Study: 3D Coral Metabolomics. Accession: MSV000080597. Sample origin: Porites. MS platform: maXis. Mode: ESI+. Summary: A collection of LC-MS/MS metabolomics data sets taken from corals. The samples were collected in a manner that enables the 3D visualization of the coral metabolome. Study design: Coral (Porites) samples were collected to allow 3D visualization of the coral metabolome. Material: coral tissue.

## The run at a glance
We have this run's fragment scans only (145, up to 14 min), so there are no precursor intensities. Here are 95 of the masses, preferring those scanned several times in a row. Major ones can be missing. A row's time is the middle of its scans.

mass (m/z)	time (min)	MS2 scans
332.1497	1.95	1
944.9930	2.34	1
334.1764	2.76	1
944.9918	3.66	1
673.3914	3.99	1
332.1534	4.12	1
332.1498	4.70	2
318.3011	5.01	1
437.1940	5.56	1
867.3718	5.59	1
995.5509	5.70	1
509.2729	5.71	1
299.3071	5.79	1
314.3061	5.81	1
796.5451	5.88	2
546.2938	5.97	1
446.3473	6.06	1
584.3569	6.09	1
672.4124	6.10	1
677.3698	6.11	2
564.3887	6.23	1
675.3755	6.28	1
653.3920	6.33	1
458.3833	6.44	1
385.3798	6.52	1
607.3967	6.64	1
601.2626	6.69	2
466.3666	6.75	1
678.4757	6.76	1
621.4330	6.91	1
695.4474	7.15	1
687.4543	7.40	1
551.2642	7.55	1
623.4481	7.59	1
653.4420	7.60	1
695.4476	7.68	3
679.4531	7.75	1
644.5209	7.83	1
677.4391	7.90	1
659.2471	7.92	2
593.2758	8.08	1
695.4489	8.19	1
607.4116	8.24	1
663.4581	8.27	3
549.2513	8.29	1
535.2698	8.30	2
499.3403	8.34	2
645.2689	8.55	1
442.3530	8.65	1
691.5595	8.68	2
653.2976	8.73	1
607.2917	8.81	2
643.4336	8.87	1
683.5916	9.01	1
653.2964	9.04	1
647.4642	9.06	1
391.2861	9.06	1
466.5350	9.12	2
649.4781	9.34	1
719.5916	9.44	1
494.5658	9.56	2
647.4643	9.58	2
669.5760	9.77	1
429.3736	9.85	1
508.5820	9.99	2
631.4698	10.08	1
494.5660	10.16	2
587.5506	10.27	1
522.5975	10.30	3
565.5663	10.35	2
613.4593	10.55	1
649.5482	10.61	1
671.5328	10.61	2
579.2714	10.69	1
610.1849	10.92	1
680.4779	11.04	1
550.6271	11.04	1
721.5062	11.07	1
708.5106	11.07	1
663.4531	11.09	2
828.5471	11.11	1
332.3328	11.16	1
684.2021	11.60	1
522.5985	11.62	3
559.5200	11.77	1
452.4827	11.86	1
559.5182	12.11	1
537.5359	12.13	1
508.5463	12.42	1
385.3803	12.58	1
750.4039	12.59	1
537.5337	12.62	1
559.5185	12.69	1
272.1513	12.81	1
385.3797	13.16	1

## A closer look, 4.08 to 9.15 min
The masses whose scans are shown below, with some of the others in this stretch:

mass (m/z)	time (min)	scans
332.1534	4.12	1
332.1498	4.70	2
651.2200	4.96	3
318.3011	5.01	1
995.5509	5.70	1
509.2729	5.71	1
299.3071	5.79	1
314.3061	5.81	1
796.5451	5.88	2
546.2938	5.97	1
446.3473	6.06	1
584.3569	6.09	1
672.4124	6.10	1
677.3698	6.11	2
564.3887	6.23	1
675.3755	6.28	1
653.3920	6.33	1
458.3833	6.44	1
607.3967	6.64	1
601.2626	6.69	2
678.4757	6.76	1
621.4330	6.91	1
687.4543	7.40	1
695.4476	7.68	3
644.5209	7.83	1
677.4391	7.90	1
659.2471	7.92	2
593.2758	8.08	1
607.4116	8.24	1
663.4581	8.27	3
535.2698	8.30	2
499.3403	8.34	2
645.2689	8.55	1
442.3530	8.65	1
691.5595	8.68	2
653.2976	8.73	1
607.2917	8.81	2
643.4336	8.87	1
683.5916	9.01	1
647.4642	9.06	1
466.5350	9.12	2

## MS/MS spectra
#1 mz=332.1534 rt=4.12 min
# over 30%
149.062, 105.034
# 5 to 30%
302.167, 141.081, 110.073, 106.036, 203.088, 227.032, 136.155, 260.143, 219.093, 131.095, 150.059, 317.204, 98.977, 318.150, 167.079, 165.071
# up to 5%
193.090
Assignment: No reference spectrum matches. Formula candidates: C15H26NO5S+, score 0.25.

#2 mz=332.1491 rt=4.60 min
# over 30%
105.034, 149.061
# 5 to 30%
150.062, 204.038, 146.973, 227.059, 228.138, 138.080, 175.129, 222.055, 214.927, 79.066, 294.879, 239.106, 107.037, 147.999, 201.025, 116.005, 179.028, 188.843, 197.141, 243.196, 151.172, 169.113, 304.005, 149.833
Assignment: The ion is C18H22NO5+.
Peak assignments: 105.034: C7H5O+; 149.061: C9H9O2+; 228.138: C15H18NO+; 239.106: C16H15O2+

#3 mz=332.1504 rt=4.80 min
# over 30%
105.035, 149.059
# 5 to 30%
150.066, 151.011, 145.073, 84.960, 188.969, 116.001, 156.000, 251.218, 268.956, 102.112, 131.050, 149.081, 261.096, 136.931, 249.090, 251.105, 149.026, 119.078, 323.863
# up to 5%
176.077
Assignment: Best ion formula, uncertain: C18H22NO5+. This scan alone may not settle the call. Much of the strong signal is not assigned to this ion.

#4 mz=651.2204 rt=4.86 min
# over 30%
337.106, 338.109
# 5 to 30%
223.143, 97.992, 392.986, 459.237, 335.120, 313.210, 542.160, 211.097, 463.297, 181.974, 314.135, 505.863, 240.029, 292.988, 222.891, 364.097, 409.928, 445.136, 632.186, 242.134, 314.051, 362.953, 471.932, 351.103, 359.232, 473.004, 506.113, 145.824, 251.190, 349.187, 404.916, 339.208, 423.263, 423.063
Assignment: Tentatively Diethylene glycol dibenzoate, O=C(OCCOCCOC(=O)c1ccccc1)c1ccccc1 (C18H18O5, [2M+Na]+). This ion alone may not settle the call.
Peak assignments: 211.097: C11H15O4+; 292.988: C10H6NaO9+

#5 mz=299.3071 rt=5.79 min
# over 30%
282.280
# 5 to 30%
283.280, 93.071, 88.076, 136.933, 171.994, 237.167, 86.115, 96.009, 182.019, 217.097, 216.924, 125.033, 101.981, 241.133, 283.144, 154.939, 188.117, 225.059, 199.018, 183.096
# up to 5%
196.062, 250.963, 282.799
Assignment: Best ion formula, uncertain: C18H39N2O+.
Candidates for C18H38N2O [M+H]+, with the chance of each: N-(2-aminoethyl)hexadecanamide, CCCCCCCCCCCCCCCC(=O)NCCN (0.13); N-(4-aminobutyl)tetradecanamide, CCCCCCCCCCCCCC(=O)NCCCCN (0.03); not listed (0.84)
Peak assignments: 88.076: C4H10NO+; 282.280: C18H36NO+

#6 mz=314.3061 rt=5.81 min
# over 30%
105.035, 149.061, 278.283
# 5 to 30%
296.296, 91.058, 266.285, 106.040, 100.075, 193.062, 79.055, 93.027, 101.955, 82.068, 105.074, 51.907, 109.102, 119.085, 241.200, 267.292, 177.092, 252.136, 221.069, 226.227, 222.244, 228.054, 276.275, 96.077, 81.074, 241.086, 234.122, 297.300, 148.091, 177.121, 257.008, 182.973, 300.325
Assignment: Best ion formula, uncertain: C19H40NO2+. Much of the strong signal is not assigned to this ion.

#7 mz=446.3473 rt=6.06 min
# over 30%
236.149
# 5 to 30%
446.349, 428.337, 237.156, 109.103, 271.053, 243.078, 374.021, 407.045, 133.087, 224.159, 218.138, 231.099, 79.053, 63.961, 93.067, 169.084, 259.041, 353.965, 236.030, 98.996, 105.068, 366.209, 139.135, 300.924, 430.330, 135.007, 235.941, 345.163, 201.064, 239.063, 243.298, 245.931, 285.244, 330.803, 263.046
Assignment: Best ion formula, uncertain: C24H48NO6+.
Peak assignments: 79.053: C6H7+; 218.138: C10H20NO4+; 236.149: C10H22NO5+; 285.244: C17H33O3+; 428.337: C24H46NO5+; 446.349: precursor

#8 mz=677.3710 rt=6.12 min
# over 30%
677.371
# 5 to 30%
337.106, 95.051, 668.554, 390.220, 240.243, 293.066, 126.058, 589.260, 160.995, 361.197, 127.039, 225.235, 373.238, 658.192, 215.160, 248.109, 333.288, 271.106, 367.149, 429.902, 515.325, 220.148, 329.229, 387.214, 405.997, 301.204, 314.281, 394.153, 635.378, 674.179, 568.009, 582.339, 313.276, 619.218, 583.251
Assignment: Best ion formula, uncertain: C31H58NaO14+. This ion alone may not settle the call.

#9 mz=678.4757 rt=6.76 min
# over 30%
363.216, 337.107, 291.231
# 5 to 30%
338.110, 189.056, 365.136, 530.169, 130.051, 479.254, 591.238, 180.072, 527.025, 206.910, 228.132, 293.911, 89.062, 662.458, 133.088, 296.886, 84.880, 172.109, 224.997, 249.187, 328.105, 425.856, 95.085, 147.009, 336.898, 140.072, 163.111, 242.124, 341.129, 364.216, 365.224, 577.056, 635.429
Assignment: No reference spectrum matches. No confident formula. By mass alone: 130.051 C5H8NO3+, 95.085 C7H11+.

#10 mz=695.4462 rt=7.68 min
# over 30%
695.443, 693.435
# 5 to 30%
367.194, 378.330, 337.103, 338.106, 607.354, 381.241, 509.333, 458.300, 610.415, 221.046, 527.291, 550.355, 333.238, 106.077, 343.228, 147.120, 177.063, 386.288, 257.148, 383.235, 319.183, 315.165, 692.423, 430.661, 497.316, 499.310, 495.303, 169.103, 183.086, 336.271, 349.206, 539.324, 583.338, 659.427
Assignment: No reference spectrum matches. Formula candidates: C37H63N2O10+, score 0.19. Losses from the precursor: 2 H2O to 659.427.

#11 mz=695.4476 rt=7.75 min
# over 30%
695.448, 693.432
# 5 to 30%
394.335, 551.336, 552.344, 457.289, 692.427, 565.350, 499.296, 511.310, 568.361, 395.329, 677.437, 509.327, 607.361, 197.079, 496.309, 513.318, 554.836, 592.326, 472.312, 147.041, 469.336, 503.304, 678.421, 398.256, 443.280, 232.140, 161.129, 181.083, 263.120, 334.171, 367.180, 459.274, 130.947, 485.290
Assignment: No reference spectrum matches. No confident formula. Losses from the precursor: NH3 to 678.421, H2O to 677.437.

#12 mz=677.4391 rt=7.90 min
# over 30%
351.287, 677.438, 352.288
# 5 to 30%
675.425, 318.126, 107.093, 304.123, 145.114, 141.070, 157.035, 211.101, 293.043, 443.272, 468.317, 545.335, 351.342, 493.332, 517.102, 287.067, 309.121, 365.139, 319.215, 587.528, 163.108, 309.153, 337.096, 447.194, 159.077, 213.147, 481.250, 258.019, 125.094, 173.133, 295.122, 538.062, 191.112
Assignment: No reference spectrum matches. No confident formula. By mass alone: 173.133 C13H17+, 141.070 C11H9+.

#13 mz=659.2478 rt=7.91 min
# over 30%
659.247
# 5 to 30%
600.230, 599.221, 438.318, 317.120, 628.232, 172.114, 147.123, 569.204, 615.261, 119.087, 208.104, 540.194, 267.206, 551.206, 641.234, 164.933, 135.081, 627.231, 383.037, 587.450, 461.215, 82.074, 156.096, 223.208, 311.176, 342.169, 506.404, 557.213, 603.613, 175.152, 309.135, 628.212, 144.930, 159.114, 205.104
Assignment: Formula only (level 4): C30H40BrFN8O3, [M+H]+.
Peak assignments: 159.114: C7H15N2O2+; 172.114: C9H15FNO+; 615.261: C29H41BrFN8O+; 641.234: C30H39BrFN8O2+; 659.247: precursor

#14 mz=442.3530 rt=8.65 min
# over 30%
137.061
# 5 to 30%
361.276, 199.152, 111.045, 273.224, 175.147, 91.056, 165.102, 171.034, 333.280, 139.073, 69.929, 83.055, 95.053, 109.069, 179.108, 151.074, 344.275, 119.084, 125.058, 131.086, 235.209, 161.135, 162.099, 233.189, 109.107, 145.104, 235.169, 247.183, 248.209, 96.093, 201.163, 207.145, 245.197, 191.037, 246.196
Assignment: Best ion formula, uncertain: C25H48NO5+. This spectrum alone may not be enough to confirm it.
Peak assignments: 111.045: C6H7O2+; 119.084: C9H11+; 131.086: C10H11+; 137.061: C8H9O2+; 151.074: C9H11O2+; 175.147: C13H19+; 179.108: C11H15O2+; 201.163: C15H21+; 233.189: C16H25O+; 235.169: C15H23O2+; 333.280: C22H37O2+; 361.276: C23H37O3+

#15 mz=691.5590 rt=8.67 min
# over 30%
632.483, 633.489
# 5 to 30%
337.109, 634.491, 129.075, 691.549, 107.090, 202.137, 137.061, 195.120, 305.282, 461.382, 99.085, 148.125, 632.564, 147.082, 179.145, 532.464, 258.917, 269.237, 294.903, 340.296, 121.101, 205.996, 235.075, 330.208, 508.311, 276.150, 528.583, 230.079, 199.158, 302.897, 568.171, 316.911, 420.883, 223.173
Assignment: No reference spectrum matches. No confident formula. Losses from the precursor: C3H9N to 632.483. By mass alone: 121.101 C9H13+.

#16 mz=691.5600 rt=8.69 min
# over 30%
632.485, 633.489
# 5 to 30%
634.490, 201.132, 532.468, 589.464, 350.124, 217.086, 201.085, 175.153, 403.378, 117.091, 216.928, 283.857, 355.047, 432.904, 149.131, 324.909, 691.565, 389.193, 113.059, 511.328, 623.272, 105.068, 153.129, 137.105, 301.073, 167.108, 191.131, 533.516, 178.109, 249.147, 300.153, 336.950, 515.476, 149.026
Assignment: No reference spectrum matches. No confident formula. Losses from the precursor: C3H9N to 632.485. By mass alone: 167.108 C10H15O2+, 153.129 C10H17O+.

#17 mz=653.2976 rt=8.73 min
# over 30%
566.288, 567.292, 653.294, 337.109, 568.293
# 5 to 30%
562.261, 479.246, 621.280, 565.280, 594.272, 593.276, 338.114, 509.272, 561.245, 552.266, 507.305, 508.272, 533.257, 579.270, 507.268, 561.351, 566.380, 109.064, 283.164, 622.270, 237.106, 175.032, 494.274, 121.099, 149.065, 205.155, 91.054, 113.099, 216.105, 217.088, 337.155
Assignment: Likely formula C37H40N4O7 ([M+H]+, ion C37H41N4O7+). Likely class: Tetrapyrroles and derivatives. This scan alone may not settle the call.
Candidates for C37H40N4O7 [M+H]+, with the chance of each: C=Cc1c(C)c2cc3nc(c4c5nc(cc6[nH]c(cc1[nH]2)c(C)c6CC)C(C)=C5C(=O)OC4(OC)C(=O)OC)C(CCC(=O)OC)C3C (0.12); C=Cc1c(C)c2cc3nc(c(C(=O)C(=O)OC)c4nc(cc5[nH]c(cc1[nH]2)c(C)c5CC)C(C)=C4C(=O)OC)C(CCC(=O)OC)C3C (in silico) (0.04); not listed (0.84)
Peak assignments: 91.054: C7H7+; 109.064: C7H9O+; 205.155: C9H21N2O3+; 283.164: C14H23N2O4+; 337.155: C20H21N2O3+; 507.305: C34H39N2O2+; 562.261: C36H36NO5+; 565.280: C34H37N4O4+; 593.276: C35H37N4O5+; 653.294: precursor

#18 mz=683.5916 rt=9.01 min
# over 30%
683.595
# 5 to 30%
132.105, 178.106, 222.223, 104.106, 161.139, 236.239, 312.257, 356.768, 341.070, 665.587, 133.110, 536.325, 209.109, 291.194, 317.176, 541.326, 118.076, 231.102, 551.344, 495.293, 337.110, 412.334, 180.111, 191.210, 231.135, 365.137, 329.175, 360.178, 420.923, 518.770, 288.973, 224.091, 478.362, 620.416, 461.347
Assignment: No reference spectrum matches. No confident formula. By mass alone: 161.139 C6H17N4O+, 104.106 C5H14NO+. Possible markers: 104.106 (choline).

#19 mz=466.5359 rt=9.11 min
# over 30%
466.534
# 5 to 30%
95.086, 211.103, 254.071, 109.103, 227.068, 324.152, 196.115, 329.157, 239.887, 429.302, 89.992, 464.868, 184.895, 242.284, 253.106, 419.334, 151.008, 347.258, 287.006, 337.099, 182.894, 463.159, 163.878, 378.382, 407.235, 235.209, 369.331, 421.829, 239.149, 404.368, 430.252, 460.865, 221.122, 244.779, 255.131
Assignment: Best ion formula, uncertain: C32H68N+. This scan alone may not settle the call. Much of the strong signal is not assigned to this ion.

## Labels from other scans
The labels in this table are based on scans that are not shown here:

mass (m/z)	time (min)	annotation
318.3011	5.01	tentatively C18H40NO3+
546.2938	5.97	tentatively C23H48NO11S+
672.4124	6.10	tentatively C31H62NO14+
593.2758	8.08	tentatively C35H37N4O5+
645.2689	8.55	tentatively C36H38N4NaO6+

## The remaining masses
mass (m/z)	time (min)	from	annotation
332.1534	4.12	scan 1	unknown
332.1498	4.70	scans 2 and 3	C18H22NO5+
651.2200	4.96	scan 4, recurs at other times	tentatively Diethylene glycol dibenzoate, C18H18O5 [2M+Na]+, usually a lab contaminant (perhaps background, or a peak's tail)
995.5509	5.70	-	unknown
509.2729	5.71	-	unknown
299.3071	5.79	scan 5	tentatively C18H39N2O+
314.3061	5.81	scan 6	tentatively C19H40NO2+ (the spectrum may be mixed)
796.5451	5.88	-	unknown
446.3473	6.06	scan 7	tentatively C24H48NO6+
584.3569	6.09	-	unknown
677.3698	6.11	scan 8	tentatively C31H58NaO14+
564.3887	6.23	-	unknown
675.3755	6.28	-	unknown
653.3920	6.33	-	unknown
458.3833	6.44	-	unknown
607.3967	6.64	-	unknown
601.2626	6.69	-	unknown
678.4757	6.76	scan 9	unknown
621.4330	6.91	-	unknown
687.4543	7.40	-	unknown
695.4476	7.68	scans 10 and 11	unknown
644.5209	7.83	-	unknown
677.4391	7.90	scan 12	unknown
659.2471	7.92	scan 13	probably C30H40BrFN8O3 [M+H]+
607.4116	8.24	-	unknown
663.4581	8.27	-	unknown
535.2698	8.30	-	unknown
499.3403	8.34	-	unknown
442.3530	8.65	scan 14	tentatively C25H48NO5+
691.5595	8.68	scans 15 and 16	unknown
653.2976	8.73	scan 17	probably C37H40N4O7 [M+H]+
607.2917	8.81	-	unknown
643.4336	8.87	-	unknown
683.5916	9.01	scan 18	unknown
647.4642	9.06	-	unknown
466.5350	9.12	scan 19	tentatively C32H68N+ (the spectrum may be mixed)